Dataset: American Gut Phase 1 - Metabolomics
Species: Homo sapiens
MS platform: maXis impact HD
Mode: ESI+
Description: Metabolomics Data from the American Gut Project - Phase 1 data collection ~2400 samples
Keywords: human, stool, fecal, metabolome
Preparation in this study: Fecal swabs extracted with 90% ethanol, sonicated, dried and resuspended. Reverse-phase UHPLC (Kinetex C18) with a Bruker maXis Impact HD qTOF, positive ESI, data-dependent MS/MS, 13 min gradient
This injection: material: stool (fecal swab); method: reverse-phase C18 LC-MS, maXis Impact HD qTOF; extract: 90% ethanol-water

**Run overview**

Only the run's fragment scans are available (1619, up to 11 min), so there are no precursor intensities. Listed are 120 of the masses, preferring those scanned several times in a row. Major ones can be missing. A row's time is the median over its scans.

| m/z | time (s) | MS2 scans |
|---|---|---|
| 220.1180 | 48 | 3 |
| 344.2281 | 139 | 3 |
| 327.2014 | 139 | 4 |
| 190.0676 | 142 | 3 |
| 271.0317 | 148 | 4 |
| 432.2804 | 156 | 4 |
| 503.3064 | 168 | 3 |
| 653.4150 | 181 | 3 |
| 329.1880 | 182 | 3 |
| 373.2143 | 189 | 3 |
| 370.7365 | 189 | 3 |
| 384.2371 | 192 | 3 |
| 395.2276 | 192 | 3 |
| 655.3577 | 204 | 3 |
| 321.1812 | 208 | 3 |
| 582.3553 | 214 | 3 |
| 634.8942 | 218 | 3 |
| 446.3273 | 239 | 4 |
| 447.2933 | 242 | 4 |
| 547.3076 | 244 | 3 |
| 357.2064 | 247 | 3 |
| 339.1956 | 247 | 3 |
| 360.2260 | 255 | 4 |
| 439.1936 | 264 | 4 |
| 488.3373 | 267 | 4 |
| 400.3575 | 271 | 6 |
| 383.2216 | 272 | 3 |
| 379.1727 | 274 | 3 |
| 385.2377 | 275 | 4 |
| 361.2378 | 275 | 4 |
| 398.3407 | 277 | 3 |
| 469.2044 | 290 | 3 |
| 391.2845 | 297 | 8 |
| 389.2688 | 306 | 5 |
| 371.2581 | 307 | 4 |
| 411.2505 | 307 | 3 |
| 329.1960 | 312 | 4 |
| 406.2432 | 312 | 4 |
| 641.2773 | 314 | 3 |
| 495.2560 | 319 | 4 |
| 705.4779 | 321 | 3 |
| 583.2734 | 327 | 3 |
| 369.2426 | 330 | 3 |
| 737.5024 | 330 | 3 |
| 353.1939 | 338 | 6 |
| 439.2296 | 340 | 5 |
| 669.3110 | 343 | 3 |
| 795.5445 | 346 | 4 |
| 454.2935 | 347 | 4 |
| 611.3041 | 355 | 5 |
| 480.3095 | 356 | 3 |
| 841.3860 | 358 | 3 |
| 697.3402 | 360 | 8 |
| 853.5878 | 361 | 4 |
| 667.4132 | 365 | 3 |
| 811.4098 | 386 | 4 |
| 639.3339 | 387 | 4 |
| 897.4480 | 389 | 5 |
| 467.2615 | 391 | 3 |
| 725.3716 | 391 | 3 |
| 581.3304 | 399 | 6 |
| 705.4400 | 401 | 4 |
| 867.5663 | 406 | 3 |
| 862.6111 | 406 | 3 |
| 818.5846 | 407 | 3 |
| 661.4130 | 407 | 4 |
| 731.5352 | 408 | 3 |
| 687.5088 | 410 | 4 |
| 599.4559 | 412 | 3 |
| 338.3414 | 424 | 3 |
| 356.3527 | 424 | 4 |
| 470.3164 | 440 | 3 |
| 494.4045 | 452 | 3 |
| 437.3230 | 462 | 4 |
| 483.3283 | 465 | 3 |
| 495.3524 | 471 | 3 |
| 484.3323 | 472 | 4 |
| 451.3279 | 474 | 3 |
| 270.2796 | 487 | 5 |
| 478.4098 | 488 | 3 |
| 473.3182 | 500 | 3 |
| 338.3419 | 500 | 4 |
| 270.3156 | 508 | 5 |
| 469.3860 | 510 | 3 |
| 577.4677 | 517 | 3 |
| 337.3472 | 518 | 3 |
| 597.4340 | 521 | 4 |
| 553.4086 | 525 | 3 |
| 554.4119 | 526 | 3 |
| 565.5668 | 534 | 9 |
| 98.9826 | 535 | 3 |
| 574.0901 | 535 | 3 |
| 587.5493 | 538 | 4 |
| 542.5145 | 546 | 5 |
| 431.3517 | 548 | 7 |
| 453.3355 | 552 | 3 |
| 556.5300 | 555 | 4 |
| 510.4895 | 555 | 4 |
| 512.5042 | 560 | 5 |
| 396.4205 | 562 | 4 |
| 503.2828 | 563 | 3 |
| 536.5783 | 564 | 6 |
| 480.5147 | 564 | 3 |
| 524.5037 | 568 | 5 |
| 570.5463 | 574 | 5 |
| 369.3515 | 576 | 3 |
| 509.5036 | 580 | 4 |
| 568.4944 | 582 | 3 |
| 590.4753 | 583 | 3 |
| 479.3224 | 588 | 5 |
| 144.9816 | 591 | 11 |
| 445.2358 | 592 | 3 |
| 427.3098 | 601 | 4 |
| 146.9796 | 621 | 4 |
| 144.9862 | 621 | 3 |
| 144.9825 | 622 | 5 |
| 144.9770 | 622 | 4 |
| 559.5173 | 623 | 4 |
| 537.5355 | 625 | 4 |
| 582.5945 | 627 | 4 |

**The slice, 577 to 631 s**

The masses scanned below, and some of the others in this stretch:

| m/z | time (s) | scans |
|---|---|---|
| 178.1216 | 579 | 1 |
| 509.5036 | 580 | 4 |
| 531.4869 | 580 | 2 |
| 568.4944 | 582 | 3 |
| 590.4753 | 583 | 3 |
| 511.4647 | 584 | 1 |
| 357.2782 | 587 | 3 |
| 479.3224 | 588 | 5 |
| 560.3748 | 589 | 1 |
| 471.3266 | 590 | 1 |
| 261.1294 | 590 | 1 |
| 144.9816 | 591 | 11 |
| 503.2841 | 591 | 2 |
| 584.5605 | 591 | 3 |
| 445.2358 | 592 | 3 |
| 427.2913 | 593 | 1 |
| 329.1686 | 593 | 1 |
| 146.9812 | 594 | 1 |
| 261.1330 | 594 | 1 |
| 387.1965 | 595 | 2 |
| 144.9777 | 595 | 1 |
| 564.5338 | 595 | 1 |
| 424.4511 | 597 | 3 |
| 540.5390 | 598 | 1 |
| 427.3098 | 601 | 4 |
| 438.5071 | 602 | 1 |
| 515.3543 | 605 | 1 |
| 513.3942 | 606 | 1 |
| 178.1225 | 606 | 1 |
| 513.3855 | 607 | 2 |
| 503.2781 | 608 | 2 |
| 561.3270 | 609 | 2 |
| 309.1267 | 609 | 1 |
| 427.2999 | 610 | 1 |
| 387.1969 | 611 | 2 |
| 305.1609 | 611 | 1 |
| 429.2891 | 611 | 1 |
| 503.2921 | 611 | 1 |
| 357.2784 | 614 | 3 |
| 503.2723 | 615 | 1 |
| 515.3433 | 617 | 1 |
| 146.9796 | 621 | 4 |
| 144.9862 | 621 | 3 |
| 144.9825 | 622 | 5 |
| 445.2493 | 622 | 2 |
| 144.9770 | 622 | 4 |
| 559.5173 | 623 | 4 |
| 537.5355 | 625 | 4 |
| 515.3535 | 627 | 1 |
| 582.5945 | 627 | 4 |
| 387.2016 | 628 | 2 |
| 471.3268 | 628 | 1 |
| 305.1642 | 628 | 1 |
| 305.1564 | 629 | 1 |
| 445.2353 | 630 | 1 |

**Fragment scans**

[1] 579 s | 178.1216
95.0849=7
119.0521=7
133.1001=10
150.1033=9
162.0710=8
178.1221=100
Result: Tentative composition C11H16NO+. This scan alone may not settle the call.
Annotated peaks:
  95.0849 = C7H11+ (C4H5NO lost)
  133.1001 = C10H13+ (CH3NO lost)
  150.1033 = C10H14O+•
  178.1221 = precursor

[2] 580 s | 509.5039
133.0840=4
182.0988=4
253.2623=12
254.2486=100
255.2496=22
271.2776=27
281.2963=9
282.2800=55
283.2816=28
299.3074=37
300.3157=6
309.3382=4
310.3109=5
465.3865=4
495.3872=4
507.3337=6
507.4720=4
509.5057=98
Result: Tentative composition C32H65N2O2+. This scan alone may not settle the call.
Annotated peaks:
  253.2623 = C16H33N2+
  254.2486 = C16H32NO+
  281.2963 = C18H37N2+
  282.2800 = C18H36NO+
  310.3109 = C20H40NO+
  509.5057 = precursor
Structure candidates for C32H64N2O2 [M+H]+, most likely first:
  N-[2-(tetradecanoylamino)ethyl]hexadecanamide, CCCCCCCCCCCCCCCC(=O)NCCNC(=O)CCCCCCCCCCCCC: 0.11
  N-[4-(tetradecanoylamino)butyl]tetradecanamide, CCCCCCCCCCCCCC(=O)NCCCCNC(=O)CCCCCCCCCCCCC: 0.03
  other: 0.86

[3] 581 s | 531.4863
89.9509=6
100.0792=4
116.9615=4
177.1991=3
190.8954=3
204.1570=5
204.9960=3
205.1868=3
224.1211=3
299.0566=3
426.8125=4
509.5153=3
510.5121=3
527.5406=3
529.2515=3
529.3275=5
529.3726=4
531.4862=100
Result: Ion formula C32H64N2NaO2+; adduct and structure open. Another ion of the same compound would help confirm this.

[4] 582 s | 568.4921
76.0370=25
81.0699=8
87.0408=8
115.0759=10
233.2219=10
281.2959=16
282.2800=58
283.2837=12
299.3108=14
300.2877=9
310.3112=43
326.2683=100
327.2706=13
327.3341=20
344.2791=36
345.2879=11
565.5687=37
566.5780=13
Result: Tentative composition C34H66NO5+.
Annotated peaks:
  81.0699 = C6H9+
  115.0759 = C6H11O2+
  282.2800 = C18H36NO+
  300.2877 = C18H38NO2+
  310.3112 = C20H40NO+
  326.2683 = C19H36NO3+
  344.2791 = C19H38NO4+

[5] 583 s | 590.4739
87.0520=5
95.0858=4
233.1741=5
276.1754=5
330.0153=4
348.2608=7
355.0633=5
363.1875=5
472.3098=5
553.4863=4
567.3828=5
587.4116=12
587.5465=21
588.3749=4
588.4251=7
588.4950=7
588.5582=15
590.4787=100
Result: Tentative composition C34H65NNaO5+. Another ion of the same compound would help confirm this.

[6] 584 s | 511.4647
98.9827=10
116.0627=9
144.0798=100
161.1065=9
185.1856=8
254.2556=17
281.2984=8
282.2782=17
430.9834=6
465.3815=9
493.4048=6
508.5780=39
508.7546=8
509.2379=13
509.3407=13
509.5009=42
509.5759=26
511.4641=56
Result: Ion formula C34H59N2O+; adduct and structure open. This scan alone may not settle the call.

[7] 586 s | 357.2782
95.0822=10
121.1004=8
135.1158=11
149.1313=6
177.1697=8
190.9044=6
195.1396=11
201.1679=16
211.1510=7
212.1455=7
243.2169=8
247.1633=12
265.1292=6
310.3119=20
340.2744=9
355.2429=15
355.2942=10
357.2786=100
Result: Tentative composition C24H37O2+. This scan alone may not settle the call.

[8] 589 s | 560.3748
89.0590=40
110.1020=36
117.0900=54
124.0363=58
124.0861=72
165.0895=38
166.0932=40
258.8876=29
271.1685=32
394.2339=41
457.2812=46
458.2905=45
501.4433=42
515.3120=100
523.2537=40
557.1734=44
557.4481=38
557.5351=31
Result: By mass alone: 124.0861 C6H10N3+, 89.0590 C4H9O2+. Commonly read as 89.0590 (polyethylene glycol unit), though other structures fit.

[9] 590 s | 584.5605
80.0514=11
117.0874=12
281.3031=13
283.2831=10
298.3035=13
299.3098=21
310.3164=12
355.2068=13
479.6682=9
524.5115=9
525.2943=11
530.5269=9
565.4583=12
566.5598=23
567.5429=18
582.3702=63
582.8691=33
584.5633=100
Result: Ion formula C36H74NO4+; adduct and structure open. This scan alone may not settle the call. Much of the strong signal is not assigned to this ion.

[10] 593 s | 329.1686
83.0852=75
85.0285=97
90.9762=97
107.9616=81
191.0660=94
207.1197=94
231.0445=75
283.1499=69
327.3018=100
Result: Tentative composition C19H25N2OS+.

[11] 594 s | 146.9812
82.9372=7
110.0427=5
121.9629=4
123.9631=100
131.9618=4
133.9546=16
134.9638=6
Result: Likely inorganic or metal-containing ion.

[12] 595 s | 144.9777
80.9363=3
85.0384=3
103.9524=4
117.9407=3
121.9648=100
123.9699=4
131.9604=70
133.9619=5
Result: Likely inorganic or metal-containing ion.

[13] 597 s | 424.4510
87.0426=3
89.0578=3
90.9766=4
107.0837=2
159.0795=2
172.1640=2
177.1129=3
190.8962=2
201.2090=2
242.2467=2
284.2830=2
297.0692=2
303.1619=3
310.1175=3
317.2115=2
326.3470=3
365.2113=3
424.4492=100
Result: Tentative composition C28H58NO+. This scan alone may not settle the call.

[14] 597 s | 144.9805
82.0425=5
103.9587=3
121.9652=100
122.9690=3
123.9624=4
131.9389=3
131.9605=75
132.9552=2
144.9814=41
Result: Likely inorganic or metal-containing ion.

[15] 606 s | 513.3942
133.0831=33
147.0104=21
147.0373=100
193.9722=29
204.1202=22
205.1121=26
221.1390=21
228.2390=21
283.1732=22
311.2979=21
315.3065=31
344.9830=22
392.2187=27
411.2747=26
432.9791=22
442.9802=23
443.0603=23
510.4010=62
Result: Tentative composition C33H53O4+. This scan alone may not settle the call. Much of the strong signal is not assigned to this ion.

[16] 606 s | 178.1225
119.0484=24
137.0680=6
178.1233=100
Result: Ion formula C11H16NO+; adduct and structure open. This scan alone may not settle the call.
Annotated peaks:
  119.0484 = C8H7O+ (C3H9N lost)
  178.1233 = precursor

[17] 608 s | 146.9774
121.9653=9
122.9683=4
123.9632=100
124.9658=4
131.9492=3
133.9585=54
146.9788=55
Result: Likely inorganic or metal-containing ion.

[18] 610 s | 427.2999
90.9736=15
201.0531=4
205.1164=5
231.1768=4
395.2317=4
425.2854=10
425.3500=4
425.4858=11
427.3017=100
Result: Tentative composition C31H39O+.

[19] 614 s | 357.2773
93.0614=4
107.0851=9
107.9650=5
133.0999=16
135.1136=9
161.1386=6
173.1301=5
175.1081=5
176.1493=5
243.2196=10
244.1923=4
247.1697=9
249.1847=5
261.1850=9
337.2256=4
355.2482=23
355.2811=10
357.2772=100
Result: Ion formula C24H37O2+; adduct and structure open. This scan alone may not settle the call.

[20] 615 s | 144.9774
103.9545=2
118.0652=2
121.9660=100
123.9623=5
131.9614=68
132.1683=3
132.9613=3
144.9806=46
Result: Likely inorganic or metal-containing ion.

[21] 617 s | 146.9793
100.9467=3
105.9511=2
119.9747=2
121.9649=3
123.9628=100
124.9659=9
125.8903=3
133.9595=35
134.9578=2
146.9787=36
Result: Likely inorganic or metal-containing ion.

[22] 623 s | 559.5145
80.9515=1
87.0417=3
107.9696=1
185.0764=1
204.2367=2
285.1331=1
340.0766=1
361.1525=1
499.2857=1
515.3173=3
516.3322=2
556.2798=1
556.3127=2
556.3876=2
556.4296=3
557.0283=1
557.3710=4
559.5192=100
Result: Tentative composition C34H68N2NaO2+. Another ion of the same compound would help confirm this.

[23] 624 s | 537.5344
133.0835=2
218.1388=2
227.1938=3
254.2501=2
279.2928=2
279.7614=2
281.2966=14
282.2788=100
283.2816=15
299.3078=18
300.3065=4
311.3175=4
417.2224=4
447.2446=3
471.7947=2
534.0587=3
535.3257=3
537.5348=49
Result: [M+H]+ of C34H68N2O2; a weak lead is N-[2-(hexadecanoylamino)ethyl]hexadecanamide, CCCCCCCCCCCCCCCC(=O)NCCNC(=O)CCCCCCCCCCCCCCC or something close to it. This scan alone may not settle the call.
Annotated peaks:
  282.2788 = C18H36NO+
  537.5348 = precursor

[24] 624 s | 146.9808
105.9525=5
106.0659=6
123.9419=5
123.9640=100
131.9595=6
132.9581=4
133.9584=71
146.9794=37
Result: Likely inorganic or metal-containing ion.

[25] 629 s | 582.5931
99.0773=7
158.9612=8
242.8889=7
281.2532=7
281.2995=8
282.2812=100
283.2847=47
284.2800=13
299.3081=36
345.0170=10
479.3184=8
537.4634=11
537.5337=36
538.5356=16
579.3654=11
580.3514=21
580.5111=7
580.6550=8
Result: Tentative composition C36H76N3O2+. This scan alone may not settle the call.

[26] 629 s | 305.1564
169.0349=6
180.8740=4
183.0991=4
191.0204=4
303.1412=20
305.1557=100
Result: Ranked ion formulas (unconfirmed): C12H26NaO7+ 0.16.

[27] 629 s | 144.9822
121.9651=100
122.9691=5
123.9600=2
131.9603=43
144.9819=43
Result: Likely inorganic or metal-containing ion.

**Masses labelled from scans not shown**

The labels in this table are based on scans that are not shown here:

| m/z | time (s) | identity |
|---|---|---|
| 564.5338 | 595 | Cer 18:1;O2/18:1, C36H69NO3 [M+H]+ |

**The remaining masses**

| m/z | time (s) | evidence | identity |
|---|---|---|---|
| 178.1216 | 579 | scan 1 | tentatively C11H16NO+ |
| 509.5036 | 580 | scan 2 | tentatively C32H65N2O2+ |
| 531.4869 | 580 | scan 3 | probably C32H64N2NaO2+ |
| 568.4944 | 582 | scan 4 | tentatively C34H66NO5+ |
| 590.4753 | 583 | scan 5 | tentatively C34H65NNaO5+ |
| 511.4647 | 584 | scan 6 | probably C34H59N2O+ |
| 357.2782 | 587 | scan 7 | tentatively C24H37O2+ |
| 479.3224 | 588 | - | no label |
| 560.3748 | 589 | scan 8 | no label |
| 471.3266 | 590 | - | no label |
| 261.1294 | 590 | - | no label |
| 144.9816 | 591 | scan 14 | probably an inorganic or metal-containing ion |
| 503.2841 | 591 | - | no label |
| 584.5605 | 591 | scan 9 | probably C36H74NO4+ (the spectrum may be mixed) |
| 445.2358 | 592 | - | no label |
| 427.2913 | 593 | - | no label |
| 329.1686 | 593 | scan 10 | tentatively C19H25N2OS+ |
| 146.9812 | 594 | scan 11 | probably an inorganic or metal-containing ion |
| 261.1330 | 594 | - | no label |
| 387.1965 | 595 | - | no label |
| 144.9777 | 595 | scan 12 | probably an inorganic or metal-containing ion |
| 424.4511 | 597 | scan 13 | tentatively C28H58NO+ |
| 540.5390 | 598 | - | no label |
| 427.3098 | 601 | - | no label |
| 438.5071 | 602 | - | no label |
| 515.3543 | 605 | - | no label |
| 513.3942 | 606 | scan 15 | tentatively C33H53O4+ (the spectrum may be mixed) |
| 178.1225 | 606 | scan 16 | probably C11H16NO+ |
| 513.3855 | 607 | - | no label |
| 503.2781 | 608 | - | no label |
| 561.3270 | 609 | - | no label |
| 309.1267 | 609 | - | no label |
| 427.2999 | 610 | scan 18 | tentatively C31H39O+ |
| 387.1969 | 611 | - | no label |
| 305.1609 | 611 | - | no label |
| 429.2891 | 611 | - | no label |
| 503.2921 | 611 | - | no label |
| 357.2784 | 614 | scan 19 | probably C24H37O2+ |
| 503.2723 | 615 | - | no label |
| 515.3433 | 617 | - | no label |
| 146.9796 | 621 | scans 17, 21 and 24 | probably an inorganic or metal-containing ion |
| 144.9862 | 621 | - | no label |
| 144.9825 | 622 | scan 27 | probably an inorganic or metal-containing ion |
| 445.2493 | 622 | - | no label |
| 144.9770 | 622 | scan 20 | probably an inorganic or metal-containing ion |
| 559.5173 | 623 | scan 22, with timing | probably [M+Na]+ of the molecule that gives 537.5355 (tentatively N-[2-(hexadecanoylamino)ethyl]hexadecanamide or an isomer), usually a lab contaminant |
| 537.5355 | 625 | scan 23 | tentatively N-[2-(hexadecanoylamino)ethyl]hexadecanamide or an isomer, C34H68N2O2 [M+H]+, usually a lab contaminant |
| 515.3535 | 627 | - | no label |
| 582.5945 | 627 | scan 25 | tentatively C36H76N3O2+ |
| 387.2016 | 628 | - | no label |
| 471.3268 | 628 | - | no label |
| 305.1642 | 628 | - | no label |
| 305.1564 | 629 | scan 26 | no label |
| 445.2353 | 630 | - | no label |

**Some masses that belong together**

- At 625 s, 2 masses probably come from one molecule, tentatively N-[2-(hexadecanoylamino)ethyl]hexadecanamide or an isomer (C34H68N2O2), usually a lab contaminant: 537.5355 [M+H]+ and 559.5173 [M+Na]+.